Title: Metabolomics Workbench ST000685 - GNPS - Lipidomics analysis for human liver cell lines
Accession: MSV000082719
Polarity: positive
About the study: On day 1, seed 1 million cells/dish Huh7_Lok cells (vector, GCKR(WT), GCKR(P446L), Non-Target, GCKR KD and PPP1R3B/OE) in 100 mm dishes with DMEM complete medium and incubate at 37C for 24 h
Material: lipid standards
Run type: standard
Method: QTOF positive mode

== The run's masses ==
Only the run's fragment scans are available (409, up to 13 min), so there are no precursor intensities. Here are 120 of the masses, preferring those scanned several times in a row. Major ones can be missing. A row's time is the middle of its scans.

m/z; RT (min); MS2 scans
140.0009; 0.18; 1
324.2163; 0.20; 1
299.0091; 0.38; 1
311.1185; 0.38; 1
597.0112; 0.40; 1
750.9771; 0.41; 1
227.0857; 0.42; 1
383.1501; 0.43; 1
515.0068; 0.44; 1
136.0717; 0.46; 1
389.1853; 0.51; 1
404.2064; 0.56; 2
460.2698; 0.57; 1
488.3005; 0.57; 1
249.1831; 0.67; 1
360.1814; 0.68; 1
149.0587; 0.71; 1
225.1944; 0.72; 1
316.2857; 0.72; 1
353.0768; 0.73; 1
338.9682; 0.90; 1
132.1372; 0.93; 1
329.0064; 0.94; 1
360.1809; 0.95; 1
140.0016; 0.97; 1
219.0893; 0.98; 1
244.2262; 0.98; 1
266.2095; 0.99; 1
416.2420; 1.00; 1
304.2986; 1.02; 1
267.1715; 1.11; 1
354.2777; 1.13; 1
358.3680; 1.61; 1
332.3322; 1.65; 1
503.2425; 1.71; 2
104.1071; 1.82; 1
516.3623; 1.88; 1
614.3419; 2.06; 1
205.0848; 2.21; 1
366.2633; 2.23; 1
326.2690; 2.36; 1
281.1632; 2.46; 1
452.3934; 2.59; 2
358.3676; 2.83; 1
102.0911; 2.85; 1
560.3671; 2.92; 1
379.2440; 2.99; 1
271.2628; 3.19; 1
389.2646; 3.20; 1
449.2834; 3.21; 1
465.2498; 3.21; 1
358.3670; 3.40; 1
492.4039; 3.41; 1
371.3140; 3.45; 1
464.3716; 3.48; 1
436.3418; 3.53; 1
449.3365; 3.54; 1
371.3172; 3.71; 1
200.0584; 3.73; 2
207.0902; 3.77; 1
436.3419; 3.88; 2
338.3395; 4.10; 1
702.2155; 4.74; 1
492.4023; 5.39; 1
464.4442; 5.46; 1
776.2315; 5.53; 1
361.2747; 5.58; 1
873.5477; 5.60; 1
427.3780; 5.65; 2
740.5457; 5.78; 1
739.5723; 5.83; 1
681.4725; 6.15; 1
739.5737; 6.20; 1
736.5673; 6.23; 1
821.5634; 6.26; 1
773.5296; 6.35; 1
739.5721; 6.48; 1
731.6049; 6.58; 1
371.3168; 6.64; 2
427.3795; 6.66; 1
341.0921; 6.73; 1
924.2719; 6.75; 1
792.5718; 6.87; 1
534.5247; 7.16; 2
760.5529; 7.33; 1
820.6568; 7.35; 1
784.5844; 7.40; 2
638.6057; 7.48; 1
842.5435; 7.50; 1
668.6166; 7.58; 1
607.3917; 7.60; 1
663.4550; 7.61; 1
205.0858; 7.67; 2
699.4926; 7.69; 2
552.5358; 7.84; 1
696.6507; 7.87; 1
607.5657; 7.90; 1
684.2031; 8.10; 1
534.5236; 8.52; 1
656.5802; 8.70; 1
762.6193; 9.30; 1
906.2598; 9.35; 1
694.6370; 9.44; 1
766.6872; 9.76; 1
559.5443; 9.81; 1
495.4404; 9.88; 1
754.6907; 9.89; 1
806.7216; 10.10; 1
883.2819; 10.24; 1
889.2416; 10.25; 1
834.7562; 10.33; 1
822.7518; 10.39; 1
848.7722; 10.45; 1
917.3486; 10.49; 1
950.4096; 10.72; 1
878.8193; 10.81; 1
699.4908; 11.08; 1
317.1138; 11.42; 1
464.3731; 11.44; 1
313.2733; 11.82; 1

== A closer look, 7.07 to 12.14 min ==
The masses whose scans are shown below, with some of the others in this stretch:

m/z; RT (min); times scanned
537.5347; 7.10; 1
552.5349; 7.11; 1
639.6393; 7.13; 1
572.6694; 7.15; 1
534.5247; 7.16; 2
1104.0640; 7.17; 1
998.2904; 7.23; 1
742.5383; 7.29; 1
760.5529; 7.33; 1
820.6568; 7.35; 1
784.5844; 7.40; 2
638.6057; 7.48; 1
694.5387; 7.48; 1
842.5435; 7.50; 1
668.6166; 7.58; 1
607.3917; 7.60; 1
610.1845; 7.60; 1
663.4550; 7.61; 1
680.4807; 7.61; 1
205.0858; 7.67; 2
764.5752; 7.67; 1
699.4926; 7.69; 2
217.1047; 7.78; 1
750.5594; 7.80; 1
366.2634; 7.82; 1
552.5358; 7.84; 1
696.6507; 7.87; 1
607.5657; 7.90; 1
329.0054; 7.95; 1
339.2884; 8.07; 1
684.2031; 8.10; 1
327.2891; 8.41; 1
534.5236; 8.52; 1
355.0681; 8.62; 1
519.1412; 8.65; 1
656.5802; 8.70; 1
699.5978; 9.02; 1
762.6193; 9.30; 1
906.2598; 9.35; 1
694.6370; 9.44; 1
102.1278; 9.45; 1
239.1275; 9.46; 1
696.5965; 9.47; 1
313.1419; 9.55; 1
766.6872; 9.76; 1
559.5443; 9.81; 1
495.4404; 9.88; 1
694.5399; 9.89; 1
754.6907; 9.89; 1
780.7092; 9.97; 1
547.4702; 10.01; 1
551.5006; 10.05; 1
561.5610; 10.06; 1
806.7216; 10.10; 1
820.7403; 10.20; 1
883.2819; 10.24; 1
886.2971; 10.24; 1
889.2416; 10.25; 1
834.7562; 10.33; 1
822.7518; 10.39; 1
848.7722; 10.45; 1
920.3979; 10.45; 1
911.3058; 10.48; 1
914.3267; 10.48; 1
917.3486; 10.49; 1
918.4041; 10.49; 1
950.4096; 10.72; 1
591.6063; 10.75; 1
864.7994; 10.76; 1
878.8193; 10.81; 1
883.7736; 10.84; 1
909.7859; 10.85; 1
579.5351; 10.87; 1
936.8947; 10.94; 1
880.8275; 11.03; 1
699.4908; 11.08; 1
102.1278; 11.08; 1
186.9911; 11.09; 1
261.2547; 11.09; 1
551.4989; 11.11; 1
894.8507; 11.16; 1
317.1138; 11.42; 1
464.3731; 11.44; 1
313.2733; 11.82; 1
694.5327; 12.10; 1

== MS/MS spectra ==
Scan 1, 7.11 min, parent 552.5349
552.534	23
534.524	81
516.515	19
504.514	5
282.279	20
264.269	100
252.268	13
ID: The fragments point to ceramide: Cer 18:1;O2/17:0, C35H69NO3, [M+H]+. Double-bond positions are not determined.
Peak formulas, by exact mass:
  m/z 552.534 C35H70NO3+ precursor
  m/z 534.524 C35H68NO2+ (loss of H2O)
  m/z 516.515 C35H66NO+ (loss of 2 H2O)
  m/z 504.514 C34H66NO+ (loss of CH4O2)
  m/z 282.279 C18H36NO+
  m/z 264.269 C18H34N+
  m/z 252.268 C17H34N+

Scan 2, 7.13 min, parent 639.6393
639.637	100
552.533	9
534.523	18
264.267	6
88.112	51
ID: Low-mass fragments fit 88.112 C5H14N+. Candidate ion formulas, none certain: C40H83N2O3+, score 0.48. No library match.

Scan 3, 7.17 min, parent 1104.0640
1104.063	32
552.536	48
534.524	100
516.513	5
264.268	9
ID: Elutes with scan 1, and the two masses fit one molecule, C35H69NO3, as [M+H]+ there and [2M+H]+ here. The ion is then C70H139N2O6+.

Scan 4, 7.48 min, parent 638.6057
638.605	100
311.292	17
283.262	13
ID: Best ion formula, uncertain: C40H80NO4+. A better scan would help confirm this. (p = 0.83).
Peak formulas, by exact mass:
  m/z 638.605 C40H80NO4+ precursor
  m/z 311.292 C20H39O2+
  m/z 283.262 C18H35O2+

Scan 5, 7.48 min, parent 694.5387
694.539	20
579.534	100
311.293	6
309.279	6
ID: Ion formula C37H77NO8P+; adduct and structure open.

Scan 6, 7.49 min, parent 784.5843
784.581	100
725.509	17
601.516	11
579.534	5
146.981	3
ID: Best ion formula, uncertain: C42H84NNaO8P+. (p = 0.63). Likely class: Glycerophospholipids.
Peak formulas, by exact mass:
  m/z 784.581 C42H84NNaO8P+ precursor
  m/z 725.509 C39H75NaO8P+ (loss of C3H9N)
  m/z 146.981 C2H5NaO4P+

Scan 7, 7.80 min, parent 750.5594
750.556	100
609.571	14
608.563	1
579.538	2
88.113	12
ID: Low-mass fragments fit 88.113 C5H14N+. Candidate ion formulas, none certain: C40H81NO9P+, score 0.10. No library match.

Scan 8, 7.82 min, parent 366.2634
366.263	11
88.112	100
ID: Best ion formula, uncertain: C21H36NO4+. A better scan would help confirm this. (p = 0.69).
Peak formulas, by exact mass:
  m/z 366.263 C21H36NO4+ precursor
  m/z 88.112 C5H14N+

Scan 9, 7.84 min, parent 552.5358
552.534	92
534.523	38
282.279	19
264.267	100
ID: Probably Cer 35:1;O2, C35H69NO3, as [M+H]+. (p = 0.76).
Peak formulas, by exact mass:
  m/z 552.534 C35H70NO3+ precursor
  m/z 534.523 C35H68NO2+ (loss of H2O)
  m/z 282.279 C18H36NO+
  m/z 264.267 C18H34N+

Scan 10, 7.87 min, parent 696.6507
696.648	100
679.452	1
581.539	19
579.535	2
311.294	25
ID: [M]+ of C43H86NO5; a weak lead is 2-hydroxyethyl-methyl-bis(2-octadecanoyloxyethyl)azanium, CCCCCCCCCCCCCCCCCC(=O)OCC[N+](C)(CCO)CCOC(=O)CCCCCCCCCCCCCCCCC or something close to it. (p = 0.51).
Candidates, with the chance of each:
  2-hydroxyethyl-methyl-bis(2-octadecanoyloxyethyl)azanium, CCCCCCCCCCCCCCCCCC(=O)OCC[N+](C)(CCO)CCOC(=O)CCCCCCCCCCCCCCCCC as [M]+: 0.41
  CCCCCCCCCCCCCCCCCC(=O)OCCN(CCCO)CCOC(=O)CCCCCCCCCCCCCCCCC as [M+H]+: 0.07
  not listed: 0.52
Peak formulas, by exact mass:
  m/z 696.648 C43H86NO5+ precursor
  m/z 579.535 C37H71O4+ (loss of C6H15NO)
  m/z 311.294 C20H39O2+

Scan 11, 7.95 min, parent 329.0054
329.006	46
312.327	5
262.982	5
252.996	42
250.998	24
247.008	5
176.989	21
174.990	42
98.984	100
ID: Formula: undetermined. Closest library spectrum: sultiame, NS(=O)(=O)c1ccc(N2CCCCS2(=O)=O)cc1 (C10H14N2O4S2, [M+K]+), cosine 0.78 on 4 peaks; too weak to name it.

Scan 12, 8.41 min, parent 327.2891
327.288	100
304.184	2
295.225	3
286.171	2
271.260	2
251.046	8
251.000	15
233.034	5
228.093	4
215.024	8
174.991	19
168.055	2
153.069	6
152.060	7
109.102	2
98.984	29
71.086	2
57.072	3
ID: Low-mass fragments fit 109.102 C8H13+, 71.086 C5H11+. Formula: undetermined. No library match.

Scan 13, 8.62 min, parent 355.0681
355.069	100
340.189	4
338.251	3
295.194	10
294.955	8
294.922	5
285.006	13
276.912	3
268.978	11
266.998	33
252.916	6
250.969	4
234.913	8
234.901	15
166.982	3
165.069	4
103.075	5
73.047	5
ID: Likely siloxane background ion. A better scan would help confirm this. (p = 0.93)

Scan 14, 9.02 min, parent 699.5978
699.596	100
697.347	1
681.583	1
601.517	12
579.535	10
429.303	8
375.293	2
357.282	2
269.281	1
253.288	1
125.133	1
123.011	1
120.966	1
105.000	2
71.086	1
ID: Likely inorganic or metal-containing ion. (p = 0.80)

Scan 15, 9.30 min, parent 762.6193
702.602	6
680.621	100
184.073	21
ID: Best ion formula, uncertain: C44H85NNaO7+. This ion alone may not settle the call. (p = 0.53).
Peak formulas, by exact mass:
  m/z 680.621 C42H82NO5+ (loss of C2H3NaO2)

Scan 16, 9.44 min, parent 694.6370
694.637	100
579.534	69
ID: Best ion formula, uncertain: C43H84NO5+. (p = 0.70).
Peak formulas, by exact mass:
  m/z 694.637 C43H84NO5+ precursor
  m/z 579.534 C37H71O4+ (loss of C6H13NO)

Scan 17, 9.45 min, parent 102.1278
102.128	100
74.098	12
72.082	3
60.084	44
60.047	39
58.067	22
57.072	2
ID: Best ion formula, uncertain: C6H16N+.

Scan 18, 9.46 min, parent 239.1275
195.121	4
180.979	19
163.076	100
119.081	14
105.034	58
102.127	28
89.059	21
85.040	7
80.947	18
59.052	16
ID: Low-mass fragments fit 102.127 C6H16N+, 89.059 C4H9O2+. Possible markers: 89.059 (polyethylene glycol unit). Formula: undetermined. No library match.

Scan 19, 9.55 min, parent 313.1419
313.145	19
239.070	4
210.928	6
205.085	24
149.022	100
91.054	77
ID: [M+H]+ of C19H20O4; probably Benzyl butyl phthalate, CCCCOC(=O)c1ccccc1C(=O)OCc1ccccc1 or a near isomer. (p = 0.80). Likely class: Benzene and substituted derivatives.
Candidates for C19H20O4 [M+H]+, with the chance of each:
  Benzyl butyl phthalate, CCCCOC(=O)c1ccccc1C(=O)OCc1ccccc1: 0.45
  not listed: 0.55
Peak formulas, by exact mass:
  m/z 313.145 C19H21O4+ precursor
  m/z 239.070 C15H11O3+ (loss of C4H10O)
  m/z 205.085 C12H13O3+ (loss of C7H8O)
  m/z 149.022 C8H5O3+ (loss of C11H16O)
  m/z 91.054 C7H7+

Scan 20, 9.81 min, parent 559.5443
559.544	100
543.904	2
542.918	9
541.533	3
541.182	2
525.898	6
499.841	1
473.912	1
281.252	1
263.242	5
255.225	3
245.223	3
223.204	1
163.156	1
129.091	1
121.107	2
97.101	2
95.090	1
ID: Neutral losses: H2O to 541.533. Low-mass fragments fit 163.156 C6H19N4O+, 97.101 C7H13+. Formula: undetermined. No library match.

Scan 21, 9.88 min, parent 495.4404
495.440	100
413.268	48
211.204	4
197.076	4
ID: Best ion formula, uncertain: C31H59O4+. Possibly formed in the source.

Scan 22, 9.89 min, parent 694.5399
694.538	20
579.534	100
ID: Best ion formula, uncertain: C37H77NO8P+.

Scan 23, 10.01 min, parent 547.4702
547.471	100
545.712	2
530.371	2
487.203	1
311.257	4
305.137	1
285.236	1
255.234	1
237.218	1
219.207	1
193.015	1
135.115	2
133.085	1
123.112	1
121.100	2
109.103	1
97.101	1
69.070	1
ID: Best ion formula, uncertain: C35H63O4+.

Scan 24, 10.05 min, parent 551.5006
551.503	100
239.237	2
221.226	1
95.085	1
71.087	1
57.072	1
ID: Best ion formula, uncertain: C35H67O4+.
Peak formulas, by exact mass:
  m/z 551.503 C35H67O4+ precursor
  m/z 239.237 C16H31O+
  m/z 221.226 C16H29+
  m/z 95.085 C7H11+

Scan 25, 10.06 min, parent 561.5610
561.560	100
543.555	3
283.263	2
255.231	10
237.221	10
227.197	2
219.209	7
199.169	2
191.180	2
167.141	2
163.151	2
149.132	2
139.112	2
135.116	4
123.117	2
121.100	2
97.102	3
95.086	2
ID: Likely formula C38H72O2 ([M+H]+, ion C38H73O2+). (p = 0.77). Likely class: Fatty Acyls.
Candidates for C38H72O2 [M+H]+, with the chance of each:
  [(Z)-docos-13-enyl] (Z)-hexadec-9-enoate, CCCCCCC=CCCCCCCCC(=O)OCCCCCCCCCCCCC=CCCCCCCCC: 0.37
  not listed: 0.63
Peak formulas, by exact mass:
  m/z 561.560 C38H73O2+ precursor
  m/z 283.263 C18H35O2+
  m/z 255.231 C16H31O2+
  m/z 237.221 C16H29O+
  m/z 219.209 C16H27+
  m/z 199.169 C12H23O2+
  m/z 191.180 C14H23+
  m/z 167.141 C11H19O+
  m/z 149.132 C11H17+
  m/z 139.112 C9H15O+
  m/z 135.116 C10H15+
  m/z 123.117 C9H15+
  m/z 121.100 C9H13+
  m/z 97.102 C7H13+
  m/z 95.086 C7H11+

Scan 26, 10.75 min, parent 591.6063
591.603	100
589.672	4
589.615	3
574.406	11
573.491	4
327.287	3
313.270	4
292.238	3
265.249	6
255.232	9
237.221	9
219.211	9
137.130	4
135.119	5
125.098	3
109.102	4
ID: Ion formula C40H79O2+; adduct and structure open. A better scan would help confirm this.

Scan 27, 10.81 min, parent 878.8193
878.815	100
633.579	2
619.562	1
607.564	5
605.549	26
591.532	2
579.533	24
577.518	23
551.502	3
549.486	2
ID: Lipid: TG 52:1 (C55H104O6, [M+NH4]+). Sum composition; the individual chains are not resolved.
Peak formulas, by exact mass:
  m/z 878.815 C55H108NO6+ precursor
  m/z 633.579 C41H77O4+
  m/z 619.562 C40H75O4+
  m/z 607.564 C39H75O4+
  m/z 605.549 C39H73O4+
  m/z 591.532 C38H71O4+
  m/z 579.533 C37H71O4+
  m/z 577.518 C37H69O4+
  m/z 551.502 C35H67O4+
  m/z 549.486 C35H65O4+

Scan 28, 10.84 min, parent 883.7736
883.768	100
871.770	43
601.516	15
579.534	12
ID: Comes out with scan 27, and together they fit one molecule, C55H104O6, as [M+NH4]+ there and [M+Na]+ here. The ion is then C55H104NaO6+.

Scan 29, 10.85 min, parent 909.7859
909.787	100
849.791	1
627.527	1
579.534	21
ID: Best ion formula, uncertain: C57H106NaO6+.

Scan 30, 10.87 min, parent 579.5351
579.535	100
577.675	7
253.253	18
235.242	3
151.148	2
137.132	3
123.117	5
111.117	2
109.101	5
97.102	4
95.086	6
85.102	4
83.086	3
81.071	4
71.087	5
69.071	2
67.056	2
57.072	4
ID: Best ion formula, uncertain: C37H71O4+.
Peak formulas, by exact mass:
  m/z 579.535 C37H71O4+ precursor
  m/z 253.253 C17H33O+
  m/z 235.242 C17H31+
  m/z 151.148 C11H19+
  m/z 137.132 C10H17+
  m/z 123.117 C9H15+
  m/z 111.117 C8H15+
  m/z 109.101 C8H13+
  m/z 97.102 C7H13+
  m/z 95.086 C7H11+
  m/z 85.102 C6H13+
  m/z 83.086 C6H11+
  m/z 81.071 C6H9+

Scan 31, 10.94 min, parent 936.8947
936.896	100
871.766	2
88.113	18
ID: Best ion formula, uncertain: C59H118NO6+. (p = 0.84) Likely class: Glycerolipids.

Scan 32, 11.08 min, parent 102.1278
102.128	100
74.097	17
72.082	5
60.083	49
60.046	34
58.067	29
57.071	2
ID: Best ion formula, uncertain: C6H16N+.

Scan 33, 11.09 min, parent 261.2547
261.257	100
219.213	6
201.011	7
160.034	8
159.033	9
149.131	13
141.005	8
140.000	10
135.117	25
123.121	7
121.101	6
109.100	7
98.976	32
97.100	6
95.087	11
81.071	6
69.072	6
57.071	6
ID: Low-mass fragments fit 97.100 C7H13+, 57.071 C4H9+. Formula: undetermined. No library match.

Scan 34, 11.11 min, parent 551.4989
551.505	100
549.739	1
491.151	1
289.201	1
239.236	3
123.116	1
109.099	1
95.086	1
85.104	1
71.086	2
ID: Low-mass fragments fit 95.086 C7H11+, 71.086 C5H11+. Formula: undetermined. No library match.

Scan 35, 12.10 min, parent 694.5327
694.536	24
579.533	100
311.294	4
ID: Best ion formula, uncertain: C37H77NO8P+.

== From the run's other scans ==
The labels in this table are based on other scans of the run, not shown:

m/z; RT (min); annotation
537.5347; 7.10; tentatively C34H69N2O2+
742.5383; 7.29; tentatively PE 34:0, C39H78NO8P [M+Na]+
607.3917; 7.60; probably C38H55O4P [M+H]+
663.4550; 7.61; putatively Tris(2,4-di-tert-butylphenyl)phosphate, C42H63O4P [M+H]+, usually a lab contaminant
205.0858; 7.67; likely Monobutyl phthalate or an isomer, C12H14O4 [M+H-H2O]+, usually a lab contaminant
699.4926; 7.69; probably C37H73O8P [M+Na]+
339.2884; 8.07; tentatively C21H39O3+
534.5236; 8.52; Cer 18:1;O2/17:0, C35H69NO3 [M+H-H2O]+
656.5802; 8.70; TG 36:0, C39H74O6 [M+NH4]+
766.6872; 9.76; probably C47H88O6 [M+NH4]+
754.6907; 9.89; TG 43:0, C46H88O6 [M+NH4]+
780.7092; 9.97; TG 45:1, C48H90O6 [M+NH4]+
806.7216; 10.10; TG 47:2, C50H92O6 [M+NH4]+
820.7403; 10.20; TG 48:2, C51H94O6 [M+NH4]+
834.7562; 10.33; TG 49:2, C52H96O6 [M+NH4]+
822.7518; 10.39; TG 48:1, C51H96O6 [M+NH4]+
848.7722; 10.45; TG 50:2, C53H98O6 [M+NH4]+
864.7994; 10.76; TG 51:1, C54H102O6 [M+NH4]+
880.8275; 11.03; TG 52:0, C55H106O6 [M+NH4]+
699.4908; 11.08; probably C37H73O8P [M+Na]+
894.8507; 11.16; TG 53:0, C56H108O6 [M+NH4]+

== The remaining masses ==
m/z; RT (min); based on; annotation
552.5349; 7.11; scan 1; Cer 18:1;O2/17:0, C35H69NO3 [M+H]+
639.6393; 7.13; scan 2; unlabelled
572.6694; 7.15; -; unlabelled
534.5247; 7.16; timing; probably [M+H-H2O]+ of the molecule that gives 552.5349 (Cer 18:1;O2/17:0)
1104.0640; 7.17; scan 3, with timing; probably [2M+H]+ of the molecule that gives 552.5349 (Cer 18:1;O2/17:0)
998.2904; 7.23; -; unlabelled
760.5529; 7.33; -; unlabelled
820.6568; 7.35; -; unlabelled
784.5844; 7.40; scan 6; tentatively C42H84NNaO8P+
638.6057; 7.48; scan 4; tentatively C40H80NO4+
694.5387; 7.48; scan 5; probably C37H77NO8P+
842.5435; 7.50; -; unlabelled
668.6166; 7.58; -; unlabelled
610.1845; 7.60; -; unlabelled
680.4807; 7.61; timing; probably [M+NH4]+ of the molecule that gives 663.4550 (putatively Tris(2,4-di-tert-butylphenyl)phosphate), usually a lab contaminant
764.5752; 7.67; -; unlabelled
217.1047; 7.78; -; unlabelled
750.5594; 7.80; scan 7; unlabelled
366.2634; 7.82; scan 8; tentatively C21H36NO4+
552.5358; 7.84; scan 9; likely Cer 35:1;O2, C35H69NO3 [M+H]+
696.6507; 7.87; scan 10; tentatively 2-hydroxyethyl-methyl-bis(2-octadecanoyloxyethyl)azanium or an isomer, C43H86NO5 [M]+, usually a lab contaminant
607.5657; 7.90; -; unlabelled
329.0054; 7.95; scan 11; unlabelled
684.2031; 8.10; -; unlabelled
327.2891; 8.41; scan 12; unlabelled
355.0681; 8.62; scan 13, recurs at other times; probably a siloxane background ion (perhaps background, or a peak's tail)
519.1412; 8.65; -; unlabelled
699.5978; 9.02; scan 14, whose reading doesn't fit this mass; unlabelled
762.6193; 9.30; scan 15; tentatively C44H85NNaO7+
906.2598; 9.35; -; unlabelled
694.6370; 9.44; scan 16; tentatively C43H84NO5+
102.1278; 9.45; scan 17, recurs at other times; tentatively C6H16N+ (perhaps background, or a peak's tail)
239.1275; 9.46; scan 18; unlabelled
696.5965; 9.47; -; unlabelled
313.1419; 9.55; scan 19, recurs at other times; likely Benzyl butyl phthalate or an isomer, C19H20O4 [M+H]+, usually a lab contaminant (perhaps background, or a peak's tail)
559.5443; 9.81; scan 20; unlabelled
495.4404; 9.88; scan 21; tentatively C31H59O4+
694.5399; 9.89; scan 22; tentatively C37H77NO8P+
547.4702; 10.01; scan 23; tentatively C35H63O4+
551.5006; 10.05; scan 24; tentatively C35H67O4+
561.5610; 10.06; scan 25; probably C38H72O2 [M+H]+
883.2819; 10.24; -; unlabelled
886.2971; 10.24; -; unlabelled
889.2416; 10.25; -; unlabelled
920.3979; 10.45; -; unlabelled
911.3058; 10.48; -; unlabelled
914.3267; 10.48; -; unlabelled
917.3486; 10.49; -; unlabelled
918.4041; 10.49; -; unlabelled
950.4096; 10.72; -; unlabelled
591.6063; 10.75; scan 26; probably C40H79O2+
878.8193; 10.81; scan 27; TG 52:1, C55H104O6 [M+NH4]+
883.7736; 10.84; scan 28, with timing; probably [M+Na]+ of the molecule that gives 878.8193 (TG 52:1)
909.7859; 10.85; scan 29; tentatively C57H106NaO6+
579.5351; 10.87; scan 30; tentatively C37H71O4+
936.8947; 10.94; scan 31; tentatively C59H118NO6+
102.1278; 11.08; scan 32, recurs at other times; tentatively C6H16N+ (perhaps background, or a peak's tail)
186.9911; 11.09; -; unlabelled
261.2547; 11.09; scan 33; unlabelled
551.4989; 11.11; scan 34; unlabelled
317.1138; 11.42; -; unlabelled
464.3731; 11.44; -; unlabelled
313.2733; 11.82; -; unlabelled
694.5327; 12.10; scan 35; tentatively C37H77NO8P+

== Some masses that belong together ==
- At 7.11 min, 3 masses probably come from one molecule, Cer 18:1;O2/17:0 (C35H69NO3): 552.5349 [M+H]+, 534.5247 [M+H-H2O]+ and 1104.0640 [2M+H]+.
- At 7.61 min, 2 masses probably come from one molecule, putatively Tris(2,4-di-tert-butylphenyl)phosphate (C42H63O4P), usually a lab contaminant: 663.4550 [M+H]+ and 680.4807 [M+NH4]+.
- At 10.81 min, 2 masses probably come from one molecule, TG 52:1 (C55H104O6): 878.8193 [M+NH4]+ and 883.7736 [M+Na]+.